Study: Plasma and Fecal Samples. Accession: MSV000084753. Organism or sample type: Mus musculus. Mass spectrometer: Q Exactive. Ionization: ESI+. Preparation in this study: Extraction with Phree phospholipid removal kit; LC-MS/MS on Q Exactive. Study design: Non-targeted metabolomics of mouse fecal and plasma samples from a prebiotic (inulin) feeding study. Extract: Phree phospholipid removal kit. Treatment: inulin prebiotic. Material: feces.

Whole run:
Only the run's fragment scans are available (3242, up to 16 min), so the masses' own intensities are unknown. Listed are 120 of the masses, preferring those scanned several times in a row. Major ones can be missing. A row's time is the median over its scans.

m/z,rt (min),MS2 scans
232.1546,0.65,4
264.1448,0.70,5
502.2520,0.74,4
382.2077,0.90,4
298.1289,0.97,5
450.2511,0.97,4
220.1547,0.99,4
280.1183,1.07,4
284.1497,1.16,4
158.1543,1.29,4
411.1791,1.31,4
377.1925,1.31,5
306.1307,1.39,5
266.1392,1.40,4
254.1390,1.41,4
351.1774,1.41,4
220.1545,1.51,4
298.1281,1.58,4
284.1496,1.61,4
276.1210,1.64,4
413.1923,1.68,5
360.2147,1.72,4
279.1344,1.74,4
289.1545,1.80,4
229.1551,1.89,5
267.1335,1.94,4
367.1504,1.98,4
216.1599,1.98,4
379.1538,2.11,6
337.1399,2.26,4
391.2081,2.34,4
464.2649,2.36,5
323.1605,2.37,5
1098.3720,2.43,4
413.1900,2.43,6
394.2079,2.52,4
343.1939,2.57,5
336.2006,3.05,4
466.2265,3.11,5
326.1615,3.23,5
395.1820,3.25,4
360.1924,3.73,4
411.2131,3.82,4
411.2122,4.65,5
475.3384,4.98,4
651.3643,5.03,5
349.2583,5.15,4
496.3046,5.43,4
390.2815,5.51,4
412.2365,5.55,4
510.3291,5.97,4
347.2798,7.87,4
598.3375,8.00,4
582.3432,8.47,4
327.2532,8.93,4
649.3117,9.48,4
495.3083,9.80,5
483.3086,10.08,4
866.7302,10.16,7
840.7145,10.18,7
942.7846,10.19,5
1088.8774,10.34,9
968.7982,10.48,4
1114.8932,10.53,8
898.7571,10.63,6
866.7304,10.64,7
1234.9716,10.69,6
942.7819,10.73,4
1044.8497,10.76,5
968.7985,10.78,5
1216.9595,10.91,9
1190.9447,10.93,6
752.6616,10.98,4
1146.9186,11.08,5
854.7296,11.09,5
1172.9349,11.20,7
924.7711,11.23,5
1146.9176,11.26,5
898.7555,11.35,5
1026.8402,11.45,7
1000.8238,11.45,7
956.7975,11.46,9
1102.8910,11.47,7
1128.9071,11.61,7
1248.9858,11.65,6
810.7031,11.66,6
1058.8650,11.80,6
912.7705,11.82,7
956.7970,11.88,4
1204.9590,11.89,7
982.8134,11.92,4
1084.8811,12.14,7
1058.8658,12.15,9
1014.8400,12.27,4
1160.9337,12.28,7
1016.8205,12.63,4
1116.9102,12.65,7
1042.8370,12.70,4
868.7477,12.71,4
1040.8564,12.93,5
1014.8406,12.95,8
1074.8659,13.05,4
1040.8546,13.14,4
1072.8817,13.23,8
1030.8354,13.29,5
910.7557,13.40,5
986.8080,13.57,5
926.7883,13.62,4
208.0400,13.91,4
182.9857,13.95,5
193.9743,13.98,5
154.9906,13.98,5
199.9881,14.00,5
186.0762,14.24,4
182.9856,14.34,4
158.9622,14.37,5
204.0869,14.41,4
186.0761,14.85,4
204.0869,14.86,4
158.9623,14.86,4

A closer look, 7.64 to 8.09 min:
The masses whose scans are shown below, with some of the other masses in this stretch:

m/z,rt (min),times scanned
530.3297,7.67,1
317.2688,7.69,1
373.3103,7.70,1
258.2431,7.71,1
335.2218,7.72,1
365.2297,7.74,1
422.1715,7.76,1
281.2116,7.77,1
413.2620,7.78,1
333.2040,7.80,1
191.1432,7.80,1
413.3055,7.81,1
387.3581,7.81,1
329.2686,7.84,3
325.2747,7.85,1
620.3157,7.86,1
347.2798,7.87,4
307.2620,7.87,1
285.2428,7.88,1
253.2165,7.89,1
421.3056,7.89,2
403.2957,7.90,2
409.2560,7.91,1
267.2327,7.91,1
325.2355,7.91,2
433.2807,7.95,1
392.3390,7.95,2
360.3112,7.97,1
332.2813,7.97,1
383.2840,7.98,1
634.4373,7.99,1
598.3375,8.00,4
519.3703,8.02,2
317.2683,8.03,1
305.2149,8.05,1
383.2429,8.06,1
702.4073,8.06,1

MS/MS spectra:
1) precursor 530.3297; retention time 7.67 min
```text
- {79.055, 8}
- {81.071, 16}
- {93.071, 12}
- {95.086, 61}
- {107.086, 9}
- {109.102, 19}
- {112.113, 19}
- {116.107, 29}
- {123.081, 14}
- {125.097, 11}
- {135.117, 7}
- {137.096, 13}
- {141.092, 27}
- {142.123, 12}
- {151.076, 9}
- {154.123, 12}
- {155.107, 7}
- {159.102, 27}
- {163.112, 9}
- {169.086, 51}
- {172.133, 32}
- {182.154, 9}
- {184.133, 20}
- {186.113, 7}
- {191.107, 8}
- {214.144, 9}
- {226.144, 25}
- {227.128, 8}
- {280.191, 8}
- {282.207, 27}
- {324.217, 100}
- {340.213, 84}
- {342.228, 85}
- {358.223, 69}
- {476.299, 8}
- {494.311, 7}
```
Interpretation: Low-mass fragments fit 163.112 C11H15O+, 159.102 C8H15O3+, 155.107 C9H15O2+, 154.123 C9H16NO+, 142.123 C8H16NO+, 141.092 C8H13O2+, 137.096 C9H13O+, 135.117 C10H15+, 125.097 C8H13O+, 123.081 C8H11O+, 116.107 C6H14NO+, 112.113 C7H14N+, 109.102 C8H13+, 107.086 C8H11+, 95.086 C7H11+, 93.071 C7H9+, 81.071 C6H9+, 79.055 C6H7+.

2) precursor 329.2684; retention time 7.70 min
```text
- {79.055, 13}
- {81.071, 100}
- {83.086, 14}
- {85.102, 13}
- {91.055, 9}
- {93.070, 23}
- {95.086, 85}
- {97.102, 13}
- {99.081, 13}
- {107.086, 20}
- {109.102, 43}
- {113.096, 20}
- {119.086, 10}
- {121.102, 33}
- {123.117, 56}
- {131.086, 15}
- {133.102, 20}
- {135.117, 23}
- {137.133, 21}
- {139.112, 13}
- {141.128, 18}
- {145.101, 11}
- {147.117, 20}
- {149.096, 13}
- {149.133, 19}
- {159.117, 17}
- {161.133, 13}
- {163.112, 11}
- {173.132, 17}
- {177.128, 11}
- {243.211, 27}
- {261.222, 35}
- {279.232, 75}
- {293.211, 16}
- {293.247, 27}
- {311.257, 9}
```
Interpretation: A weak lead: FA 18:1;O2 methyl ester, C19H36O4, [M+H]+.
Peak assignments: 293.247 C19H33O2+ (loss of 2 H2O) | 279.232 C18H31O2+ | 261.222 C18H29O+ | 243.211 C18H27+ | 177.128 C12H17O+ | 173.132 C13H17+ | 163.112 C11H15O+ | 161.133 C12H17+ | 159.117 C12H15+ | 149.133 C11H17+ | 149.096 C10H13O+ | 147.117 C11H15+ | 145.101 C11H13+ | 141.128 C9H17O+ | 139.112 C9H15O+ | 137.133 C10H17+ | 135.117 C10H15+ | 133.102 C10H13+ | 131.086 C10H11+ | 123.117 C9H15+ | 121.102 C9H13+ | 119.086 C9H11+ | 113.096 C7H13O+ | 109.102 C8H13+ | 107.086 C8H11+ | 99.081 C6H11O+ | 97.102 C7H13+ | 95.086 C7H11+ | 93.070 C7H9+ | 91.055 C7H7+ | 85.102 C6H13+ | 83.086 C6H11+ | 81.071 C6H9+ | 79.055 C6H7+

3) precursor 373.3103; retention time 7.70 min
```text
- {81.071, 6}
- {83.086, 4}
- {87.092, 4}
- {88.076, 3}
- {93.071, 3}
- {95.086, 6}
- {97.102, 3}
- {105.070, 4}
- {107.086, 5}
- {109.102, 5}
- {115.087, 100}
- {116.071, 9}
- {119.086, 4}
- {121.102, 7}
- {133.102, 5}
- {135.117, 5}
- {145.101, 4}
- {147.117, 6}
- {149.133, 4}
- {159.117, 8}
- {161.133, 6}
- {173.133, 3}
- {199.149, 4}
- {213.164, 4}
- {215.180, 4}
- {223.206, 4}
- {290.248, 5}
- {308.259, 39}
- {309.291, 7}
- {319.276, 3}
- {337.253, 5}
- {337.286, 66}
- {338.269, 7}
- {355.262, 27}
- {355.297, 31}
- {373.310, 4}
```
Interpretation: Ion formula probably C25H41O2+. A better scan would help confirm this. Some main peaks are unassigned, so the spectrum may be mixed.

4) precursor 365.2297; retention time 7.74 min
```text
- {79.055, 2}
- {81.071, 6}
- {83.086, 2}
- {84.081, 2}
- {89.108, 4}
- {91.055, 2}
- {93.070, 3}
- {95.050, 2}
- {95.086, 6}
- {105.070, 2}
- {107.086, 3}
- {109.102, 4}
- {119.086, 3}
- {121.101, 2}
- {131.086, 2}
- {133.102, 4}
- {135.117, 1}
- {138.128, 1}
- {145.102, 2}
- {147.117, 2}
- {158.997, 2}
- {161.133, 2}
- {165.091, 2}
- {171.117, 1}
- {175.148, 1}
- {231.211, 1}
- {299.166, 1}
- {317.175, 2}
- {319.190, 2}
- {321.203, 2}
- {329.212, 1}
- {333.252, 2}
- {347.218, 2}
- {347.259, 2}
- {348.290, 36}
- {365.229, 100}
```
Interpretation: Ion formula probably C19H34NaO5+. This ion alone may not settle the call.

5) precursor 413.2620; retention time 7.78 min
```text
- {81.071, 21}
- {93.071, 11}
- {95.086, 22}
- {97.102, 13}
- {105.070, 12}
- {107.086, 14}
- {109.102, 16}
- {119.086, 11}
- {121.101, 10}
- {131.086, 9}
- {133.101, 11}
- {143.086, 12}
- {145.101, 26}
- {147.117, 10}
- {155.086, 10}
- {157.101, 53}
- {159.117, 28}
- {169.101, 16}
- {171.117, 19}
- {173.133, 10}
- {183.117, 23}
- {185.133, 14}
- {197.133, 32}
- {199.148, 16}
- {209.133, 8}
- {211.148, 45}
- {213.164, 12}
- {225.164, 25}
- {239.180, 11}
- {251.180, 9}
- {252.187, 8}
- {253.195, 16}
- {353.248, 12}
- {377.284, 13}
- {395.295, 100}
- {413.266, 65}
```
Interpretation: Low-mass fragments fit 173.133 C13H17+, 171.117 C13H15+, 169.101 C13H13+, 159.117 C12H15+, 157.101 C12H13+, 155.086 C12H11+, 147.117 C11H15+, 145.101 C11H13+, 143.086 C11H11+, 133.101 C10H13+, 131.086 C10H11+, 121.101 C9H13+, 119.086 C9H11+, 109.102 C8H13+, 107.086 C8H11+, 105.070 C8H9+, 97.102 C7H13+, 95.086 C7H11+, 93.071 C7H9+, 81.071 C6H9+.

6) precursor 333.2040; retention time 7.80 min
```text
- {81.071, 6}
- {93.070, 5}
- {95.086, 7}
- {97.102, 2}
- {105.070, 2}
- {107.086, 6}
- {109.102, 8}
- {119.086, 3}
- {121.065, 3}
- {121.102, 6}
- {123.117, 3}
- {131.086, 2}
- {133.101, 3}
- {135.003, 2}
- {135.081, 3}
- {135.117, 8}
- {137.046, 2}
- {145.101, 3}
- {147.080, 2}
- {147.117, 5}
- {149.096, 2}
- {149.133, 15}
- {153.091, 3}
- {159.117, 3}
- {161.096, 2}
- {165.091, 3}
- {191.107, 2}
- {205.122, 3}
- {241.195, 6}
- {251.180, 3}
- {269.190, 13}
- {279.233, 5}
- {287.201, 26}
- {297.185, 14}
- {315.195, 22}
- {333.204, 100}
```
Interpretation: Ion formula C18H30NaO4+; adduct and structure open. This ion alone may not settle the call.
Peak assignments: 333.204 C18H30NaO4+ precursor | 241.195 C18H25+ | 205.122 C13H17O2+ | 191.107 C12H15O2+ | 165.091 C10H13O2+ | 161.096 C11H13O+ | 159.117 C12H15+ | 153.091 C9H13O2+ | 149.133 C11H17+ | 149.096 C10H13O+ | 147.117 C11H15+ | 147.080 C10H11O+ | 145.101 C11H13+ | 135.117 C10H15+ | 135.081 C9H11O+ | 133.101 C10H13+ | 131.086 C10H11+ | 123.117 C9H15+ | 121.102 C9H13+ | 121.065 C8H9O+ | 119.086 C9H11+ | 109.102 C8H13+ | 107.086 C8H11+ | 105.070 C8H9+ | 97.102 C7H13+ | 95.086 C7H11+ | 93.070 C7H9+ | 81.071 C6H9+

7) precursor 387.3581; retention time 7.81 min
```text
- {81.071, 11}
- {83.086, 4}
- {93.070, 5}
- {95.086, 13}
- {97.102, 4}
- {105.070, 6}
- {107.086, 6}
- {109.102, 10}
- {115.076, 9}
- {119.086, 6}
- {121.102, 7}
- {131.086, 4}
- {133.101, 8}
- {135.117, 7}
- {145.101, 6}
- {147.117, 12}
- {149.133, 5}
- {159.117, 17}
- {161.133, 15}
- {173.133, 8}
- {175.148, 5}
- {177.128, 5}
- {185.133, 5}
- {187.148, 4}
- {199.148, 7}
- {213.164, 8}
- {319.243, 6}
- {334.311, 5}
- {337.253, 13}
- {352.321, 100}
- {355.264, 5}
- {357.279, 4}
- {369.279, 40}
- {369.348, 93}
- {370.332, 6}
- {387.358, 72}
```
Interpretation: Likely formula C22H46N2O3 ([M+H]+, ion C22H47N2O3+).
Peak assignments: 387.358 C22H47N2O3+ precursor | 370.332 C22H44NO3+ (loss of NH3) | 369.348 C22H45N2O2+ (loss of H2O) | 352.321 C22H42NO2+ (loss of H2O + NH3) | 334.311 C22H40NO+ (loss of 2 H2O + NH3) | 199.148 C15H19+ | 185.133 C14H17+ | 177.128 C12H17O+ | 175.148 C13H19+ | 173.133 C13H17+ | 161.133 C12H17+ | 159.117 C12H15+ | 149.133 C11H17+ | 147.117 C11H15+ | 145.101 C11H13+ | 135.117 C10H15+ | 133.101 C10H13+ | 131.086 C10H11+ | 121.102 C9H13+ | 119.086 C9H11+ | 115.076 C6H11O2+ | 109.102 C8H13+ | 107.086 C8H11+ | 105.070 C8H9+ | 95.086 C7H11+ | 93.070 C7H9+ | 81.071 C6H9+

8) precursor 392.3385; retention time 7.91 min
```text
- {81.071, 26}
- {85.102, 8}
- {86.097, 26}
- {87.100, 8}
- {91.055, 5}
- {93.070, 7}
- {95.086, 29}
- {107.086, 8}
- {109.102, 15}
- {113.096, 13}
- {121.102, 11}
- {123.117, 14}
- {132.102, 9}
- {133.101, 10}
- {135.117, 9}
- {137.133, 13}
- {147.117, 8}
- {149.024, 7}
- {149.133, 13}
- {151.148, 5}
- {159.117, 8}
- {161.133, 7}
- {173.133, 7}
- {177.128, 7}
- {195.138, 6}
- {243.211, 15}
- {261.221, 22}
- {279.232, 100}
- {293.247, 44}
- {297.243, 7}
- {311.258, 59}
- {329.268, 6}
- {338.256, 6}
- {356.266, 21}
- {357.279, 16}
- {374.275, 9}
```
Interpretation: Tentative formulas, best first: C21H46NO5+ 0.46. Low-mass fragments fit 173.133 C13H17+, 161.133 C12H17+, 159.117 C12H15+, 151.148 C11H19+, 149.133 C11H17+, 147.117 C11H15+, 137.133 C10H17+, 135.117 C10H15+, 133.101 C10H13+, 132.102 C6H14NO2+, 123.117 C9H15+, 121.102 C9H13+, 113.096 C7H13O+, 109.102 C8H13+, 107.086 C8H11+, 95.086 C7H11+, 93.070 C7H9+, 91.055 C7H7+, 86.097 C5H12N+, 85.102 C6H13+, 81.071 C6H9+.

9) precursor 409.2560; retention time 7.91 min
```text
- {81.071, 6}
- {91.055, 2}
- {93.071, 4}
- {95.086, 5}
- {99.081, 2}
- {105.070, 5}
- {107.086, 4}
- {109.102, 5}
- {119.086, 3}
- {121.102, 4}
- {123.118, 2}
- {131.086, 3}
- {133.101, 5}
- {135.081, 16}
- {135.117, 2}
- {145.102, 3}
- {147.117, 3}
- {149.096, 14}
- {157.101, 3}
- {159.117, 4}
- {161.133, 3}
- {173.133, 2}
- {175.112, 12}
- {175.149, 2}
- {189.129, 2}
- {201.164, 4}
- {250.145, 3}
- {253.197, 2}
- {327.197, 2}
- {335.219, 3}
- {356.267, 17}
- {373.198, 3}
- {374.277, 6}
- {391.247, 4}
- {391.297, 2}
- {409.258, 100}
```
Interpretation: Ion formula probably C21H38NaO6+. This ion alone may not settle the call.
Peak assignments: 409.258 C21H38NaO6+ precursor | 391.247 C21H36NaO5+ (loss of H2O) | 335.219 C18H32NaO4+ (loss of C3H6O2) | 253.197 C19H25+ | 201.164 C15H21+ | 189.129 C13H17O+ | 175.149 C13H19+ | 175.112 C12H15O+ | 173.133 C13H17+ | 161.133 C12H17+ | 159.117 C12H15+ | 157.101 C12H13+ | 149.096 C10H13O+ | 147.117 C11H15+ | 145.102 C11H13+ | 135.117 C10H15+ | 135.081 C9H11O+ | 133.101 C10H13+ | 131.086 C10H11+ | 123.118 C9H15+ | 121.102 C9H13+ | 119.086 C9H11+ | 109.102 C8H13+ | 107.086 C8H11+ | 105.070 C8H9+ | 99.081 C6H11O+ | 95.086 C7H11+ | 93.071 C7H9+ | 91.055 C7H7+ | 81.071 C6H9+

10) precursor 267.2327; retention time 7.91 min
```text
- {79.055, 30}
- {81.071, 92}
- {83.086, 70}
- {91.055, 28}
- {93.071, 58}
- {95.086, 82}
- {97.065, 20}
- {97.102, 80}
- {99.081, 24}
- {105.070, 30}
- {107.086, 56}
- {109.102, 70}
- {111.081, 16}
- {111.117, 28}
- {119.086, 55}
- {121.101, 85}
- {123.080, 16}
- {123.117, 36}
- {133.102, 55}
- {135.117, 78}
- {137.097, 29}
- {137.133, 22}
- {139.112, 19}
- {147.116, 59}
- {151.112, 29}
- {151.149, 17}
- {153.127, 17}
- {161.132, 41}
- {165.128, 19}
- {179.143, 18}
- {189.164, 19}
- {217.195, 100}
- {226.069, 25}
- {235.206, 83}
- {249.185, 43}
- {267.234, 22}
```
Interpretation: Ion formula C17H31O2+; adduct and structure open.
Peak assignments: 267.234 C17H31O2+ precursor | 235.206 C16H27O+ (loss of CH4O) | 217.195 C16H25+ | 189.164 C14H21+ | 179.143 C12H19O+ (loss of C5H12O) | 165.128 C11H17O+ | 153.127 C10H17O+ | 151.149 C11H19+ | 151.112 C10H15O+ | 139.112 C9H15O+ | 137.133 C10H17+ | 137.097 C9H13O+ | 135.117 C10H15+ | 133.102 C10H13+ | 123.117 C9H15+ | 123.080 C8H11O+ | 121.101 C9H13+ | 119.086 C9H11+ | 111.117 C8H15+ | 111.081 C7H11O+ | 109.102 C8H13+ | 107.086 C8H11+ | 105.070 C8H9+ | 99.081 C6H11O+ | 97.102 C7H13+ | 97.065 C6H9O+ | 95.086 C7H11+ | 93.071 C7H9+ | 91.055 C7H7+ | 83.086 C6H11+ | 81.071 C6H9+ | 79.055 C6H7+

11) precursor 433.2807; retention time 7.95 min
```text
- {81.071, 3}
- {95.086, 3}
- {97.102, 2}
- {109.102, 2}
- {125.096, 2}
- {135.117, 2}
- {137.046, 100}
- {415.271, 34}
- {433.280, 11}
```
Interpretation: Ion formula probably C23H37N4O4+.
Peak assignments: 433.280 C23H37N4O4+ precursor | 415.271 C23H35N4O3+ (loss of H2O) | 137.046 C5H5N4O+

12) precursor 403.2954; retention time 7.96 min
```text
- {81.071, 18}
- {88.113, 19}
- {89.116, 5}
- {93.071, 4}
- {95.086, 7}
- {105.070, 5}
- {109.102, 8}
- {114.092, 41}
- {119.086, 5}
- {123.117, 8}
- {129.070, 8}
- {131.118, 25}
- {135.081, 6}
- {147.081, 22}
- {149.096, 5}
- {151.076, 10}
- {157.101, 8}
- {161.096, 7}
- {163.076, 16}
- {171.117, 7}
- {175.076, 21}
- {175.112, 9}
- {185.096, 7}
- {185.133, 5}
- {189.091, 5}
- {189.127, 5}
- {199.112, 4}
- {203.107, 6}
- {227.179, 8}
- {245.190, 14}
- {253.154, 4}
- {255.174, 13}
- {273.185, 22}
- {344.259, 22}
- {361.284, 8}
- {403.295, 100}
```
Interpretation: Ion formula probably C24H39N2O3+.
Peak assignments: 403.295 C24H39N2O3+ precursor | 361.284 C22H37N2O2+ (loss of C2H2O) | 344.259 C22H34NO2+ (loss of C2H5NO) | 273.185 C18H25O2+ | 255.174 C18H23O+ | 253.154 C13H21N2O3+ | 245.190 C17H25O+ | 227.179 C17H23+ | 203.107 C13H15O2+ | 199.112 C14H15O+ | 189.127 C13H17O+ | 189.091 C12H13O2+ | 185.133 C14H17+ | 185.096 C13H13O+ | 175.112 C12H15O+ | 175.076 C11H11O2+ | 171.117 C13H15+ | 163.076 C10H11O2+ | 161.096 C11H13O+ | 157.101 C12H13+ | 151.076 C9H11O2+ | 149.096 C10H13O+ | 147.081 C10H11O+ | 135.081 C9H11O+ | 131.118 C6H15N2O+ | 129.070 C10H9+ | 123.117 C9H15+ | 119.086 C9H11+ | 114.092 C6H12NO+ | 109.102 C8H13+ | 105.070 C8H9+ | 95.086 C7H11+ | 93.071 C7H9+ | 88.113 C5H14N+ | 81.071 C6H9+

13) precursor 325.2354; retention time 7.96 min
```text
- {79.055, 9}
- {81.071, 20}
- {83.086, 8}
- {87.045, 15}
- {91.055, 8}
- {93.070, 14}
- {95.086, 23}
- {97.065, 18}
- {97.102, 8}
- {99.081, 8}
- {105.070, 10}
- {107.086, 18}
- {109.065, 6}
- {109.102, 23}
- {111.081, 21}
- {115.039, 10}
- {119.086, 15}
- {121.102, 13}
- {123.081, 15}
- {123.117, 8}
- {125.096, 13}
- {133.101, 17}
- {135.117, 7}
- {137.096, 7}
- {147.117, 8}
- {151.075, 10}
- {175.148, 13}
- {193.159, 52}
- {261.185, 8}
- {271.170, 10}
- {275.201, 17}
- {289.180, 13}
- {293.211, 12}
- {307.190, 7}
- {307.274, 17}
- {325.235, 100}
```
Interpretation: Ion formula probably C17H34NaO4+. A better scan would help confirm this.
Peak assignments: 325.235 C17H34NaO4+ precursor | 175.148 C13H19+ | 147.117 C11H15+ | 137.096 C9H13O+ | 135.117 C10H15+ | 133.101 C10H13+ | 125.096 C8H13O+ | 123.117 C9H15+ | 123.081 C8H11O+ | 121.102 C9H13+ | 119.086 C9H11+ | 115.039 C5H7O3+ | 111.081 C7H11O+ | 109.102 C8H13+ | 109.065 C7H9O+ | 107.086 C8H11+ | 105.070 C8H9+ | 99.081 C6H11O+ | 97.102 C7H13+ | 97.065 C6H9O+ | 95.086 C7H11+ | 93.070 C7H9+ | 91.055 C7H7+ | 87.045 C4H7O2+ | 83.086 C6H11+ | 81.071 C6H9+ | 79.055 C6H7+

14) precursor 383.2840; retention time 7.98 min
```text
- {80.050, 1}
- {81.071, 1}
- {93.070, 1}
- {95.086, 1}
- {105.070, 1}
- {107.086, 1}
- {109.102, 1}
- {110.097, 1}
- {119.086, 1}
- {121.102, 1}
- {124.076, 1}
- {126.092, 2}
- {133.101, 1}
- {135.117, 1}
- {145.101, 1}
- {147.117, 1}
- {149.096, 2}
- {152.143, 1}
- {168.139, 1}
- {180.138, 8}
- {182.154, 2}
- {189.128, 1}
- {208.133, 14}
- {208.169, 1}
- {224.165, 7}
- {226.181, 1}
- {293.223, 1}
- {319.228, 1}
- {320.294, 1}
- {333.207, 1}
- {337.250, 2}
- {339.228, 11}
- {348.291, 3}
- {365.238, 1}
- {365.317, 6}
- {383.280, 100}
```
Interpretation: Low-mass fragments fit 168.139 C10H18NO+, 152.143 C10H18N+, 149.096 C10H13O+, 135.117 C10H15+, 133.101 C10H13+, 126.092 C7H12NO+, 124.076 C7H10NO+, 121.102 C9H13+, 119.086 C9H11+, 109.102 C8H13+, 107.086 C8H11+, 95.086 C7H11+, 93.070 C7H9+, 81.071 C6H9+, 80.050 C5H6N+.

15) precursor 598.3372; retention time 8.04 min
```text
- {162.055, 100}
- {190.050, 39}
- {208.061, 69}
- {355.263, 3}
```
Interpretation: Tentative formulas, best first: C34H48NO8+ 0.65; C27H53NO11P+ 0.14. If C34H48NO8+: fragment formulas: 208.061 C10H10NO4+, 190.050 C10H8NO3+, 162.055 C9H8NO2+.

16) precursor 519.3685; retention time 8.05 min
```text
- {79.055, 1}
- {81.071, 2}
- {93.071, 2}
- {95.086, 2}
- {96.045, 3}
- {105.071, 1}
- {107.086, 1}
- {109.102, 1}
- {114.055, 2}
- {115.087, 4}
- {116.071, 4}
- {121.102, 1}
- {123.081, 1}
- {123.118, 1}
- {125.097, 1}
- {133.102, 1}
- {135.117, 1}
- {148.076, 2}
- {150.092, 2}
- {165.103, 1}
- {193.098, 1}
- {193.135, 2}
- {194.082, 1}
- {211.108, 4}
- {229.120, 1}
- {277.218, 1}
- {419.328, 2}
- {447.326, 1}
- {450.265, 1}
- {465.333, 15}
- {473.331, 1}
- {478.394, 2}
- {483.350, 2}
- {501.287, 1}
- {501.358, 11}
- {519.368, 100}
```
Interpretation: Precursor loses H2O to 501.358. Low-mass fragments fit 165.103 C9H13N2O+, 150.092 C9H12NO+, 135.117 C10H15+, 133.102 C10H13+, 125.097 C8H13O+, 123.118 C9H15+, 123.081 C8H11O+, 121.102 C9H13+, 116.071 C5H10NO2+, 115.087 C5H11N2O+, 114.055 C5H8NO2+, 109.102 C8H13+, 107.086 C8H11+, 105.071 C8H9+, 96.045 C5H6NO+, 95.086 C7H11+, 93.071 C7H9+, 81.071 C6H9+.

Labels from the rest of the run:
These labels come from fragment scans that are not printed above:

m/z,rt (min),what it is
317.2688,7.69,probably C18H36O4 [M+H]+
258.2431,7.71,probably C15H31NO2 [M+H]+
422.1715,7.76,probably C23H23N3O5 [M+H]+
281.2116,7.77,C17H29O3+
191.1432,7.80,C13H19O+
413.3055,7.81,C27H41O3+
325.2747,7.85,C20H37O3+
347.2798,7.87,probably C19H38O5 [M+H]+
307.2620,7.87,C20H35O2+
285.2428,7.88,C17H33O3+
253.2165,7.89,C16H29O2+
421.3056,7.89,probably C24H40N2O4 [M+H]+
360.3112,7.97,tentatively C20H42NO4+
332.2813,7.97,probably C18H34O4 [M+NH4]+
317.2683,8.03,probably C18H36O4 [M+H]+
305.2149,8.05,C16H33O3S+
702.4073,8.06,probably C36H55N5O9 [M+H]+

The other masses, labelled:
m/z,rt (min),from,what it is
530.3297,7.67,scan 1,not assigned
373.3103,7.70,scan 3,tentatively C25H41O2+ (the spectrum may be mixed)
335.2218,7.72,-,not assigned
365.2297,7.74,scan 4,tentatively C19H34NaO5+
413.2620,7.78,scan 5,not assigned
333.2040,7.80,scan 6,probably C18H30NaO4+
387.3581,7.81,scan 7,probably C22H46N2O3 [M+H]+
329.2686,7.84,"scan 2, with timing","tentatively FA 18:1;O2 methyl ester, C19H36O4 [M+H]+, though it may just be [M+H-H2O]+ of the molecule that gives 347.2798 (C19H38O5)"
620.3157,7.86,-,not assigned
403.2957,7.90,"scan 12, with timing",probably [M+H-H2O]+ of the molecule that gives 421.3056 (C24H40N2O4)
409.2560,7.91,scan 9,tentatively C21H38NaO6+
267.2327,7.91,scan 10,C17H31O2+
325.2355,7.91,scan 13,tentatively C17H34NaO4+
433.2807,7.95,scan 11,tentatively C23H37N4O4+
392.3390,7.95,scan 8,not assigned
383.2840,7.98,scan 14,not assigned
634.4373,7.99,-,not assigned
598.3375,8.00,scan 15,not assigned
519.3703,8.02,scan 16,not assigned
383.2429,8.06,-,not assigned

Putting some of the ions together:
- At 7.89 min, 2 masses probably come from one molecule, C24H40N2O4: 421.3056 [M+H]+ and 403.2957 [M+H-H2O]+.